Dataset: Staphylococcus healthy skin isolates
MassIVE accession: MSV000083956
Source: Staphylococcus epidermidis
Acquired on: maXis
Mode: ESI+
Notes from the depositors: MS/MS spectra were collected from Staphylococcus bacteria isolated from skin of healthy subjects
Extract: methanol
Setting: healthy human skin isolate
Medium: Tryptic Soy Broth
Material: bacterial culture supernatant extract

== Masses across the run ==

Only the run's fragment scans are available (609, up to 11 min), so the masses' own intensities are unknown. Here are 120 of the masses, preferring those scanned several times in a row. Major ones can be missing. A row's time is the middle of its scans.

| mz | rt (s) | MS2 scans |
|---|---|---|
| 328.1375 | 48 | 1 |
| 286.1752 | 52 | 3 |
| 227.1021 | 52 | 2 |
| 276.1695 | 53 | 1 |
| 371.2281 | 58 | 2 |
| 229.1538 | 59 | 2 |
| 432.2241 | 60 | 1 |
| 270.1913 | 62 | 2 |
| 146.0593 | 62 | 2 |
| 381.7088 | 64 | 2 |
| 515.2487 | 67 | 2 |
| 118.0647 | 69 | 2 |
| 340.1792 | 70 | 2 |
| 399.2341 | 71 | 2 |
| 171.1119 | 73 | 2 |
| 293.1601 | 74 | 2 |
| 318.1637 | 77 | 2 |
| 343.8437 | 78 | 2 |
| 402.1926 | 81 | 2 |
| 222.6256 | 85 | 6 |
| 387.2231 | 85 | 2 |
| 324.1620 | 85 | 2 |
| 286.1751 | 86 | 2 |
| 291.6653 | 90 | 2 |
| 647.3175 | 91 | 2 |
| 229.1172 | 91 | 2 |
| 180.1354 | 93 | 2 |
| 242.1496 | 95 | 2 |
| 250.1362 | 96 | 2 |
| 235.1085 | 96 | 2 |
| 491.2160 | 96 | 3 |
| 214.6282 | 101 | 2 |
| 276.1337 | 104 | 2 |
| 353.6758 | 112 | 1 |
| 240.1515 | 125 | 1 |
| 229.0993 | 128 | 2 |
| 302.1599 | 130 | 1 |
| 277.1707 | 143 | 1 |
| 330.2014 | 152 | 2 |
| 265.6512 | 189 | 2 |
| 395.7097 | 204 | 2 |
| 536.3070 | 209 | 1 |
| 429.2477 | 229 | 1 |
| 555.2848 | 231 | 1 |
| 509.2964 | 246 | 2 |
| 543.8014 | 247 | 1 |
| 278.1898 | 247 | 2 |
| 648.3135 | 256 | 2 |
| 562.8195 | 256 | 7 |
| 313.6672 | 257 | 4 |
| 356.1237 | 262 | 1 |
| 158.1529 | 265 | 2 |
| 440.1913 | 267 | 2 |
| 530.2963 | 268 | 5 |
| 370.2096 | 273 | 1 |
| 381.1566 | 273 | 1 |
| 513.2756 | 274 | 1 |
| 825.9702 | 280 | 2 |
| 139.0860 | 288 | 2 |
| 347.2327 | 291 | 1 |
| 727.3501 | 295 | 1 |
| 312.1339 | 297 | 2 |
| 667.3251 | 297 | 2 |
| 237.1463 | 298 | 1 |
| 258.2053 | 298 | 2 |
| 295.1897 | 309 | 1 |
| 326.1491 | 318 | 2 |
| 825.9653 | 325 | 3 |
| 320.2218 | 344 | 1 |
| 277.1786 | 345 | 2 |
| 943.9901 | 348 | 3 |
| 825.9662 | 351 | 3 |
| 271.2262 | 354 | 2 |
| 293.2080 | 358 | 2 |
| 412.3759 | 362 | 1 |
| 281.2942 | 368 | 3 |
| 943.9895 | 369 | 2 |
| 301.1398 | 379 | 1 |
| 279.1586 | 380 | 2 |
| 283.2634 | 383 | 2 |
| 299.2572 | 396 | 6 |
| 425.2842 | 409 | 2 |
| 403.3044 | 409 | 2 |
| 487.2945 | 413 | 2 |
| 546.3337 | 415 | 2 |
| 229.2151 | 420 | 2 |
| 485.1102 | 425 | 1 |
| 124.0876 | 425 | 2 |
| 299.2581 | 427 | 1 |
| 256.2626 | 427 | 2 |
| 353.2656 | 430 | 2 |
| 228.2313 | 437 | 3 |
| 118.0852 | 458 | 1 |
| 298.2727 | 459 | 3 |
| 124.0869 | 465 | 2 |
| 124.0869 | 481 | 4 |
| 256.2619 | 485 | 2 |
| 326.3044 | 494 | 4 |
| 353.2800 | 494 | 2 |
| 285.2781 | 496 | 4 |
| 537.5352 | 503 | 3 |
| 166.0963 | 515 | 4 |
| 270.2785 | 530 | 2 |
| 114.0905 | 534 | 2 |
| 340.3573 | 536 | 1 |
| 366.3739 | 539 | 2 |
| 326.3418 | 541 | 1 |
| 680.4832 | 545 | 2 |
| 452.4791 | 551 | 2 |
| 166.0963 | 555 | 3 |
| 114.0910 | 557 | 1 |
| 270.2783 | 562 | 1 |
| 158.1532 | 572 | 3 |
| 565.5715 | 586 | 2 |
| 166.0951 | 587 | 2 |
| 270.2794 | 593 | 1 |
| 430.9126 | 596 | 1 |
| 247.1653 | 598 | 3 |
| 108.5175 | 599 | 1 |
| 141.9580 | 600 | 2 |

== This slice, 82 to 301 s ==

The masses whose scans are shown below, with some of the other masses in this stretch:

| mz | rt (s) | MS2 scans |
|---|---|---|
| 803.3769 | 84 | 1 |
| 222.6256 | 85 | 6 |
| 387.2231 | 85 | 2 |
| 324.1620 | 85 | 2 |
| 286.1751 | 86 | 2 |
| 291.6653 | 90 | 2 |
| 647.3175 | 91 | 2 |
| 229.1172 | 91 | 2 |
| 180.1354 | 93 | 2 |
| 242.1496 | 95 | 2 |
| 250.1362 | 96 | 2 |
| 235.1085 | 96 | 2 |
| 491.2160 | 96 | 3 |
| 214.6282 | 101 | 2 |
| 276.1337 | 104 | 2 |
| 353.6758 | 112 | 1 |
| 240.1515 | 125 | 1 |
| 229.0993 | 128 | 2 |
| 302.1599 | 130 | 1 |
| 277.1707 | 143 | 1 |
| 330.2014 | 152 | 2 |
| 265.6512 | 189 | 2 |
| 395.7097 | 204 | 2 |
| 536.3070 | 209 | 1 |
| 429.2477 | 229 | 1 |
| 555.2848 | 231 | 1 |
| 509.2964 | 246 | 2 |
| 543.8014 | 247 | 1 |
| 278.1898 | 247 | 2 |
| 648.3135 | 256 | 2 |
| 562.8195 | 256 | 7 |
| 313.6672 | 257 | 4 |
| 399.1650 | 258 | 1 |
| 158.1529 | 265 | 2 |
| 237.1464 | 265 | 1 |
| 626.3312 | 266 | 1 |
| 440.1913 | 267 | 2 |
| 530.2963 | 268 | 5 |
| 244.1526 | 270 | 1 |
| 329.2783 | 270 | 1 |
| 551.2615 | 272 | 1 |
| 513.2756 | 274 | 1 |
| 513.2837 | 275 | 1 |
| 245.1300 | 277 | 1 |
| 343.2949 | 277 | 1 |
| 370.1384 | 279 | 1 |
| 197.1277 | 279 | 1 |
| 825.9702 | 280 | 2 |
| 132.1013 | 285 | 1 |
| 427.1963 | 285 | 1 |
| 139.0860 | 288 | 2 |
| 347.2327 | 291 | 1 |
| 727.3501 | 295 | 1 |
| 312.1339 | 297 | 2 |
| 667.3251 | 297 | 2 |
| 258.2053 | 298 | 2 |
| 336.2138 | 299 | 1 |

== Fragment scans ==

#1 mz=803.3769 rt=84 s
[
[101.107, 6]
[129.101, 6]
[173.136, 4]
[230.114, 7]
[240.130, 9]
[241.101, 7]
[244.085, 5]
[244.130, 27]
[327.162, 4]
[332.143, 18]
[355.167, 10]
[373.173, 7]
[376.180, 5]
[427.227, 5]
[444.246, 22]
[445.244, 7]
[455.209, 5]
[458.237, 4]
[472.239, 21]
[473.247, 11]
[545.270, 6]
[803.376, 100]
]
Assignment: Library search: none. Formula: undetermined. Fragments with one fitting formula: 101.107 C5H13N2+.

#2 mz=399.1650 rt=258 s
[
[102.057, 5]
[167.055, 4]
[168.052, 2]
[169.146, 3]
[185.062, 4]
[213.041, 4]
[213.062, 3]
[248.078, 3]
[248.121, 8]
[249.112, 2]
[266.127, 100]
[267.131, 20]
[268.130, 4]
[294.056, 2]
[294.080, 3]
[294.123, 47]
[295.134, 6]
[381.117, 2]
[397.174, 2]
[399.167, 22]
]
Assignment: Ion C20H23N4O5+, likely [M+H]+ of C20H22N4O5; structure open. (p = 0.92).
Possible structures for C20H22N4O5 [M+H]+ (probability):
  CC(C)C(NC(=O)c1cc2c(cn1)[nH]c1ccccc12)C(=O)NC(CO)C(=O)O (in silico): 22%
  other: 78%
Peak formulas, by exact mass:
  m/z 102.057 C4H8NO2+
  m/z 266.127 C16H16N3O+
  m/z 294.123 C17H16N3O2+
  m/z 399.167 C20H23N4O5+ (precursor)

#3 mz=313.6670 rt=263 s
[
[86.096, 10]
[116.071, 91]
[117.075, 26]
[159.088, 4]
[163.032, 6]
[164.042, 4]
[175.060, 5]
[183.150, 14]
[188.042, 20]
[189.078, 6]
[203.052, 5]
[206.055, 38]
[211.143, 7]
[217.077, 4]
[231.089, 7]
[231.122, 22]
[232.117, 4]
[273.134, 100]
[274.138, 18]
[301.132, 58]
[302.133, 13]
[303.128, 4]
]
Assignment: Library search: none. Formula: undetermined. Fragments with one fitting formula: 86.096 C5H12N+.

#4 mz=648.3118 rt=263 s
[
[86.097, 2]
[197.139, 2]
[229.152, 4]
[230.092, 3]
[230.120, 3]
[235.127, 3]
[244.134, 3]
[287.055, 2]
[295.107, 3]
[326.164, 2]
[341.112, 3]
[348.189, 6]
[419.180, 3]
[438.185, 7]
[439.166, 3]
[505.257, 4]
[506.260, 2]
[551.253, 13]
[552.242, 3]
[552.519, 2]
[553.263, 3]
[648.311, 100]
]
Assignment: Ion C31H43N7NaO7+, likely [M+Na]+ of C31H43N7O7; structure open. Another ion of the same compound would help confirm this. (p = 0.81).
Peak formulas, by exact mass:
  m/z 86.097 C5H12N+
  m/z 648.311 C31H43N7NaO7+ (precursor)

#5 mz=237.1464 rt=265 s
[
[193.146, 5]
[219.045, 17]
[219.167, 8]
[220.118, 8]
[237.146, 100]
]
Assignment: Best ion formula, uncertain: C12H22NaO3+. Another ion of the same compound would help confirm this.

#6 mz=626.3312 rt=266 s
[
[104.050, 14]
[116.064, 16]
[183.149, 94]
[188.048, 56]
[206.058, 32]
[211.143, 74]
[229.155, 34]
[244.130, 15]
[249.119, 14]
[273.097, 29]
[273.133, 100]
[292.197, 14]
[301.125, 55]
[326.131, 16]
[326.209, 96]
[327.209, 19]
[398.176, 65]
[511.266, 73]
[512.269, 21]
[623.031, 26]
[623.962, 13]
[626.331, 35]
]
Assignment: Ion C31H44N7O7+, likely [M+H]+ of C31H43N7O7; structure open. (p = 0.91).
Peak formulas, by exact mass:
  m/z 104.050 C7H6N+
  m/z 183.149 C10H19N2O+
  m/z 211.143 C11H19N2O2+
  m/z 229.155 C11H21N2O3+
  m/z 249.119 C8H17N4O5+
  m/z 292.197 C11H26N5O4+
  m/z 398.176 C15H24N7O6+
  m/z 626.331 C31H44N7O7+ (precursor)

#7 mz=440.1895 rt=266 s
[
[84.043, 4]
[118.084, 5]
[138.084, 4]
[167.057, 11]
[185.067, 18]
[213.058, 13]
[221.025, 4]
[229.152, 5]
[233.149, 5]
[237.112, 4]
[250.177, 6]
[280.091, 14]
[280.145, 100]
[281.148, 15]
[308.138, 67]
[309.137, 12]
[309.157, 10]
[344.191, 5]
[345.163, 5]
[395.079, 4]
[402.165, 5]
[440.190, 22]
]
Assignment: Ion C22H26N5O5+, likely [M+H]+ of C22H25N5O5; structure open. This scan alone may not settle the call. (p = 0.74).
Possible structures for C22H25N5O5 [M+H]+ (probability):
  CC(C)CC(NC(=O)c1cc2c(cn1)[nH]c1ccccc12)C(=O)NC(CC(N)=O)C(=O)O (in silico): 13%
  other: 87%
Peak formulas, by exact mass:
  m/z 84.043 C4H6NO+
  m/z 167.057 C6H7N4O2+
  m/z 185.067 C6H9N4O3+
  m/z 280.091 C12H14N3O5+
  m/z 280.145 C17H18N3O+
  m/z 309.137 C17H17N4O2+
  m/z 344.191 C21H22N5+ loss of CH4O5
  m/z 440.190 C22H26N5O5+ (precursor)

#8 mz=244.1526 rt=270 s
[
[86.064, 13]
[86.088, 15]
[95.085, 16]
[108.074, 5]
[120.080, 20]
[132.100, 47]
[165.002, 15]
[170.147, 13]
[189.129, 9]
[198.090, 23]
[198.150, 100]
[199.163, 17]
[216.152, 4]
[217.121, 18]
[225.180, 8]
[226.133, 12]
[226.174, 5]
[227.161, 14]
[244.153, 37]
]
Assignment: Best ion formula, uncertain: C12H22NO4+.

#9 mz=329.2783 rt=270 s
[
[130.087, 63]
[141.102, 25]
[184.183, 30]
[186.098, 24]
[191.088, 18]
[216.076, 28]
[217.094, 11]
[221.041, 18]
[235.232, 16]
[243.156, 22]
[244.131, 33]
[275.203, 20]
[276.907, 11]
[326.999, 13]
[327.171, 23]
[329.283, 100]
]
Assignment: Best ion formula, uncertain: C18H37N2O3+. This scan alone may not settle the call.

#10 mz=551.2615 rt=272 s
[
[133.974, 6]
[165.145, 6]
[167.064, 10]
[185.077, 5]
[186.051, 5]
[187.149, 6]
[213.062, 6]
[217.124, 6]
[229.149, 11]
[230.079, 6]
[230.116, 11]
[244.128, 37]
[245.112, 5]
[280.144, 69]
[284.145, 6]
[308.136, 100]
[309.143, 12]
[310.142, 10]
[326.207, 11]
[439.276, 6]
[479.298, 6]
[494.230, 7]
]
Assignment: Ion C28H35N6O6+, likely [M+H]+ of C28H34N6O6; structure open. (p = 0.85). Class: Carboxylic acids and derivatives. This scan alone may not settle the call.
Peak formulas, by exact mass:
  m/z 186.051 C6H8N3O4+
  m/z 187.149 C14H19+
  m/z 213.062 C7H9N4O4+
  m/z 217.124 C14H17O2+
  m/z 230.116 C14H16NO2+
  m/z 244.128 C10H18N3O4+
  m/z 280.144 C17H18N3O+
  m/z 284.145 C21H18N+
  m/z 494.230 C27H32N3O6+ loss of CH3N3

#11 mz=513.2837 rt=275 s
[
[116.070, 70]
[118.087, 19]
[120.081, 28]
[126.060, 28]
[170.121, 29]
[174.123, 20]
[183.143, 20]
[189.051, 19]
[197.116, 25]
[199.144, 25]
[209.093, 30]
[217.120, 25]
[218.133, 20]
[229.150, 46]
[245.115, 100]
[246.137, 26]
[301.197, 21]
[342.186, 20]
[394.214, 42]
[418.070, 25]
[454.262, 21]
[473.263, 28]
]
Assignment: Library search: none. Formula: undetermined. Fragments with one fitting formula: 118.087 C5H12NO2+, 116.070 C5H10NO2+.

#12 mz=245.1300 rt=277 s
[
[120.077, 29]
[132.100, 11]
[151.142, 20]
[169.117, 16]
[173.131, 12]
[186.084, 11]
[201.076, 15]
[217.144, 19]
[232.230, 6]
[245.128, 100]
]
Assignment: Best ion formula, uncertain: C14H17N2O2+. This scan alone may not settle the call.

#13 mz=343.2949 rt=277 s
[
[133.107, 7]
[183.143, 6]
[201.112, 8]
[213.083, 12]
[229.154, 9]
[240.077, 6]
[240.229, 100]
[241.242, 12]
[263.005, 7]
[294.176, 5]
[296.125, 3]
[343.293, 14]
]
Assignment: Best ion formula, uncertain: C19H39N2O3+. (p = 0.74). Class: Carboxylic acids and derivatives.
Peak formulas, by exact mass:
  m/z 229.154 C11H21N2O3+
  m/z 240.229 C15H30NO+
  m/z 343.293 C19H39N2O3+ (precursor)

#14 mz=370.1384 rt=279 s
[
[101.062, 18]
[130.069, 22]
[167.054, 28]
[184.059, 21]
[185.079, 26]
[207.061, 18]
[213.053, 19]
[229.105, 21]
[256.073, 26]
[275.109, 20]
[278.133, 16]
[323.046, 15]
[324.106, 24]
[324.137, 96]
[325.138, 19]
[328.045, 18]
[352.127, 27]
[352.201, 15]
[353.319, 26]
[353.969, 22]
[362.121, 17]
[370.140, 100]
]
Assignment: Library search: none. Formula: undetermined. Mass differences fit H2O to 352.127, CH2O2 to 324.137.

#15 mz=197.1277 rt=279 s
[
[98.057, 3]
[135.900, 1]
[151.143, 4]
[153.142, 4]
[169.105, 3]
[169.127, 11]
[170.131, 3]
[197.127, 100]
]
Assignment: Best ion formula, uncertain: C10H17N2O2+. This scan alone may not settle the call.

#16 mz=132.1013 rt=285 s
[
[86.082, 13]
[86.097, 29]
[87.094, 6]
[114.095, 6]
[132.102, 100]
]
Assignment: Ion C6H14NO2+, likely [M+H]+ of C6H13NO2; structure open. (p = 0.97).
Peak formulas, by exact mass:
  m/z 86.097 C5H12N+ loss of CH2O2
  m/z 132.102 C6H14NO2+ (precursor)

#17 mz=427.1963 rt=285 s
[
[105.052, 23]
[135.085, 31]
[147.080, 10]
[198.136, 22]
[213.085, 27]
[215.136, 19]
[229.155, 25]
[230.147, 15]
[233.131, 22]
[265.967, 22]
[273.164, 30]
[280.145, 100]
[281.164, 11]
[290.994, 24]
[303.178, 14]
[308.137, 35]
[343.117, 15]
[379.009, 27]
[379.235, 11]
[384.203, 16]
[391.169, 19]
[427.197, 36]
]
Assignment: Ion C22H27N4O5+, likely [M+H]+ of C22H26N4O5; structure open. This scan alone may not settle the call. (p = 0.74).
Possible structures for C22H26N4O5 [M+H]+ (probability):
  CC(C)CC(NC(=O)c1cc2c(cn1)[nH]c1ccccc12)C(=O)NC(C(=O)O)C(C)O: 5%
  CCC(C)C(NC(=O)c1cc2c(cn1)[nH]c1ccccc12)C(=O)NC(C(=O)O)C(C)O: 5%
  other: 90%
Peak formulas, by exact mass:
  m/z 147.080 C10H11O+
  m/z 213.085 C9H13N2O4+
  m/z 215.136 C10H19N2O3+
  m/z 229.155 C11H21N2O3+
  m/z 233.131 C18H17+
  m/z 280.145 C17H18N3O+
  m/z 281.164 C18H21N2O+
  m/z 308.137 C18H18N3O2+
  m/z 343.117 C20H15N4O2+
  m/z 427.197 C22H27N4O5+ (precursor)

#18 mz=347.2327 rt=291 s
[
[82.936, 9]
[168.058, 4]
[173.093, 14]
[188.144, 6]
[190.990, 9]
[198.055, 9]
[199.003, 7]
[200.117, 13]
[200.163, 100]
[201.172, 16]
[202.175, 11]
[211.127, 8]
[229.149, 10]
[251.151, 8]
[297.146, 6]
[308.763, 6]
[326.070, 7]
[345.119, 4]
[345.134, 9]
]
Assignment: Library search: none. Ranked ion formulas (unconfirmed): C20H31N2O3+ 0.14.

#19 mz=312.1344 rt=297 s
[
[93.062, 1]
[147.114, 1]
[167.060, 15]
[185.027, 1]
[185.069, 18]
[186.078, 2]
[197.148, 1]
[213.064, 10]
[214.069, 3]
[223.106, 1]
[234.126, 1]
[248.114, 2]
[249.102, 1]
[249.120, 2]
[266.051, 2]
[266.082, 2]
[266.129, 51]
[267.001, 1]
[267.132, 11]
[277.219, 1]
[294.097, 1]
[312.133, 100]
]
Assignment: Tentatively CC(C)C(NC(=O)c1cc2c(cn1)[nH]c1ccccc12)C(=O)O (C17H17N3O3, [M+H]+). (p = 0.55).
Possible structures for C17H17N3O3 [M+H]+ (probability):
  CC(C)C(NC(=O)c1cc2c(cn1)[nH]c1ccccc12)C(=O)O: 55%
  CC(C)C(NC(=O)c1nccc2c1[nH]c1ccccc12)C(=O)O (in silico): 5%
  other: 40%
Peak formulas, by exact mass:
  m/z 167.060 C11H7N2+
  m/z 185.069 C11H9N2O+
  m/z 213.064 C12H9N2O2+ loss of C5H9NO
  m/z 266.082 C16H12NO3+ loss of CH6N2
  m/z 266.129 C16H16N3O+ loss of CH2O2
  m/z 312.133 C17H18N3O3+ (precursor)

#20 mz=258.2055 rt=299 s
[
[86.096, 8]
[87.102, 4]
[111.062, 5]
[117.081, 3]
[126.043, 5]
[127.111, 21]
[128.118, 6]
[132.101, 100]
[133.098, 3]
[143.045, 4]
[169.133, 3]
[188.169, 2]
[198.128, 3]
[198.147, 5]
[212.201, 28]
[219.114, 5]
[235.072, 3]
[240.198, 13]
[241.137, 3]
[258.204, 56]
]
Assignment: Ion C14H28NO3+, likely [M+H]+ of C14H27NO3; structure open. (p = 0.91). Class: Carboxylic acids and derivatives.
Peak formulas, by exact mass:
  m/z 86.096 C5H12N+
  m/z 127.111 C8H15O+
  m/z 132.101 C6H14NO2+
  m/z 198.147 C11H20NO2+ loss of C3H8O
  m/z 212.201 C13H26NO+ loss of CH2O2
  m/z 240.198 C14H26NO2+ loss of H2O
  m/z 258.204 C14H28NO3+ (precursor)

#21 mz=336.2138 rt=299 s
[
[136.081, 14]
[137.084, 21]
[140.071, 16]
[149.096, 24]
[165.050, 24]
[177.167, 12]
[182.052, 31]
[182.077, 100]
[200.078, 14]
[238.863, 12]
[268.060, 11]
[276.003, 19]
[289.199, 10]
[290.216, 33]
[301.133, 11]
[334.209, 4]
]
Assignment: Best ion formula, uncertain: C19H30NO4+. Some main peaks are unassigned, so the spectrum may be mixed.

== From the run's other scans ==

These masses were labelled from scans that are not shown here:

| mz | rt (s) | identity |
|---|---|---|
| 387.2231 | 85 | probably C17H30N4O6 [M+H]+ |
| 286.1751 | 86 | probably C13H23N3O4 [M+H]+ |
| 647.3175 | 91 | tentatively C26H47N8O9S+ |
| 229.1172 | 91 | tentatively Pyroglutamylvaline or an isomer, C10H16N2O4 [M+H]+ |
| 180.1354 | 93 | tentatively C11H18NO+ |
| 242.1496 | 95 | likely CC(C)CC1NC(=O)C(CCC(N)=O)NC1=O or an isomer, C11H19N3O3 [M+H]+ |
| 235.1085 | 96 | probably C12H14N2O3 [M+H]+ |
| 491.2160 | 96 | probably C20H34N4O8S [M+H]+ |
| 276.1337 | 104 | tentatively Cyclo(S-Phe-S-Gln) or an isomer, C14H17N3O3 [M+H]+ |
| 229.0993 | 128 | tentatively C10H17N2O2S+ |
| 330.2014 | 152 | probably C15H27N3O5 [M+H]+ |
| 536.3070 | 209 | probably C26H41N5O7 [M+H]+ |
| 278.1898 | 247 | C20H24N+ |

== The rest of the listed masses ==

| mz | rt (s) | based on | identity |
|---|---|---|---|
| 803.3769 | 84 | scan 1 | unknown |
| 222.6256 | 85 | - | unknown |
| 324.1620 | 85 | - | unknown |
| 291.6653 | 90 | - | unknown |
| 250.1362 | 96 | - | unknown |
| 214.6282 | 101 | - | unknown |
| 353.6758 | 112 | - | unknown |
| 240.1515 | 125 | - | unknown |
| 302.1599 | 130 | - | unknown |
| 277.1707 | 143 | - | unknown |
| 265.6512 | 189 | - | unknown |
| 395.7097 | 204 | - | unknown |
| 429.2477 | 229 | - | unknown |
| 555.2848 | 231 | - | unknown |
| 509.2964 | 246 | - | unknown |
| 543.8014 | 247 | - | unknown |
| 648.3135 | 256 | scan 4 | probably C31H43N7O7 [M+Na]+ |
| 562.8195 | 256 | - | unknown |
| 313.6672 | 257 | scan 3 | unknown |
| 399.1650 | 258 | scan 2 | probably C20H22N4O5 [M+H]+ |
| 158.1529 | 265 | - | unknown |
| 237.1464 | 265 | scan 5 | tentatively C12H22NaO3+ |
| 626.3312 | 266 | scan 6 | probably C31H43N7O7 [M+H]+ |
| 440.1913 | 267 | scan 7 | probably C22H25N5O5 [M+H]+ |
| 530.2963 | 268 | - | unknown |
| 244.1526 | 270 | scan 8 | tentatively C12H22NO4+ |
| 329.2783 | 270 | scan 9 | tentatively C18H37N2O3+ |
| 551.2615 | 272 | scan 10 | probably C28H34N6O6 [M+H]+ |
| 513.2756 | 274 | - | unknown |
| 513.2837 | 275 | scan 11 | unknown |
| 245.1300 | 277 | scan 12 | tentatively C14H17N2O2+ |
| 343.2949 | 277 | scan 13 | tentatively C19H39N2O3+ |
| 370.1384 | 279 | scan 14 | unknown |
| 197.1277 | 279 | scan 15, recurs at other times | tentatively C10H17N2O2+ (perhaps background, or a peak's tail) |
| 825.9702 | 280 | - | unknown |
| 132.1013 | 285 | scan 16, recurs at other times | probably C6H13NO2 [M+H]+ (perhaps background, or a peak's tail) |
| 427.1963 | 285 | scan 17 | probably C22H26N4O5 [M+H]+ |
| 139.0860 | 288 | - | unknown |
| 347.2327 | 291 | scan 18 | unknown |
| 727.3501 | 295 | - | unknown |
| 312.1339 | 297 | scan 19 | tentatively CC(C)C(NC(=O)c1cc2c(cn1)[nH]c1ccccc12)C(=O)O, C17H17N3O3 [M+H]+ |
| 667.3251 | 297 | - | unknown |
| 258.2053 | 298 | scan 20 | probably C14H27NO3 [M+H]+ |
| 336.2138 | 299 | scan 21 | tentatively C19H30NO4+ (the spectrum may be mixed) |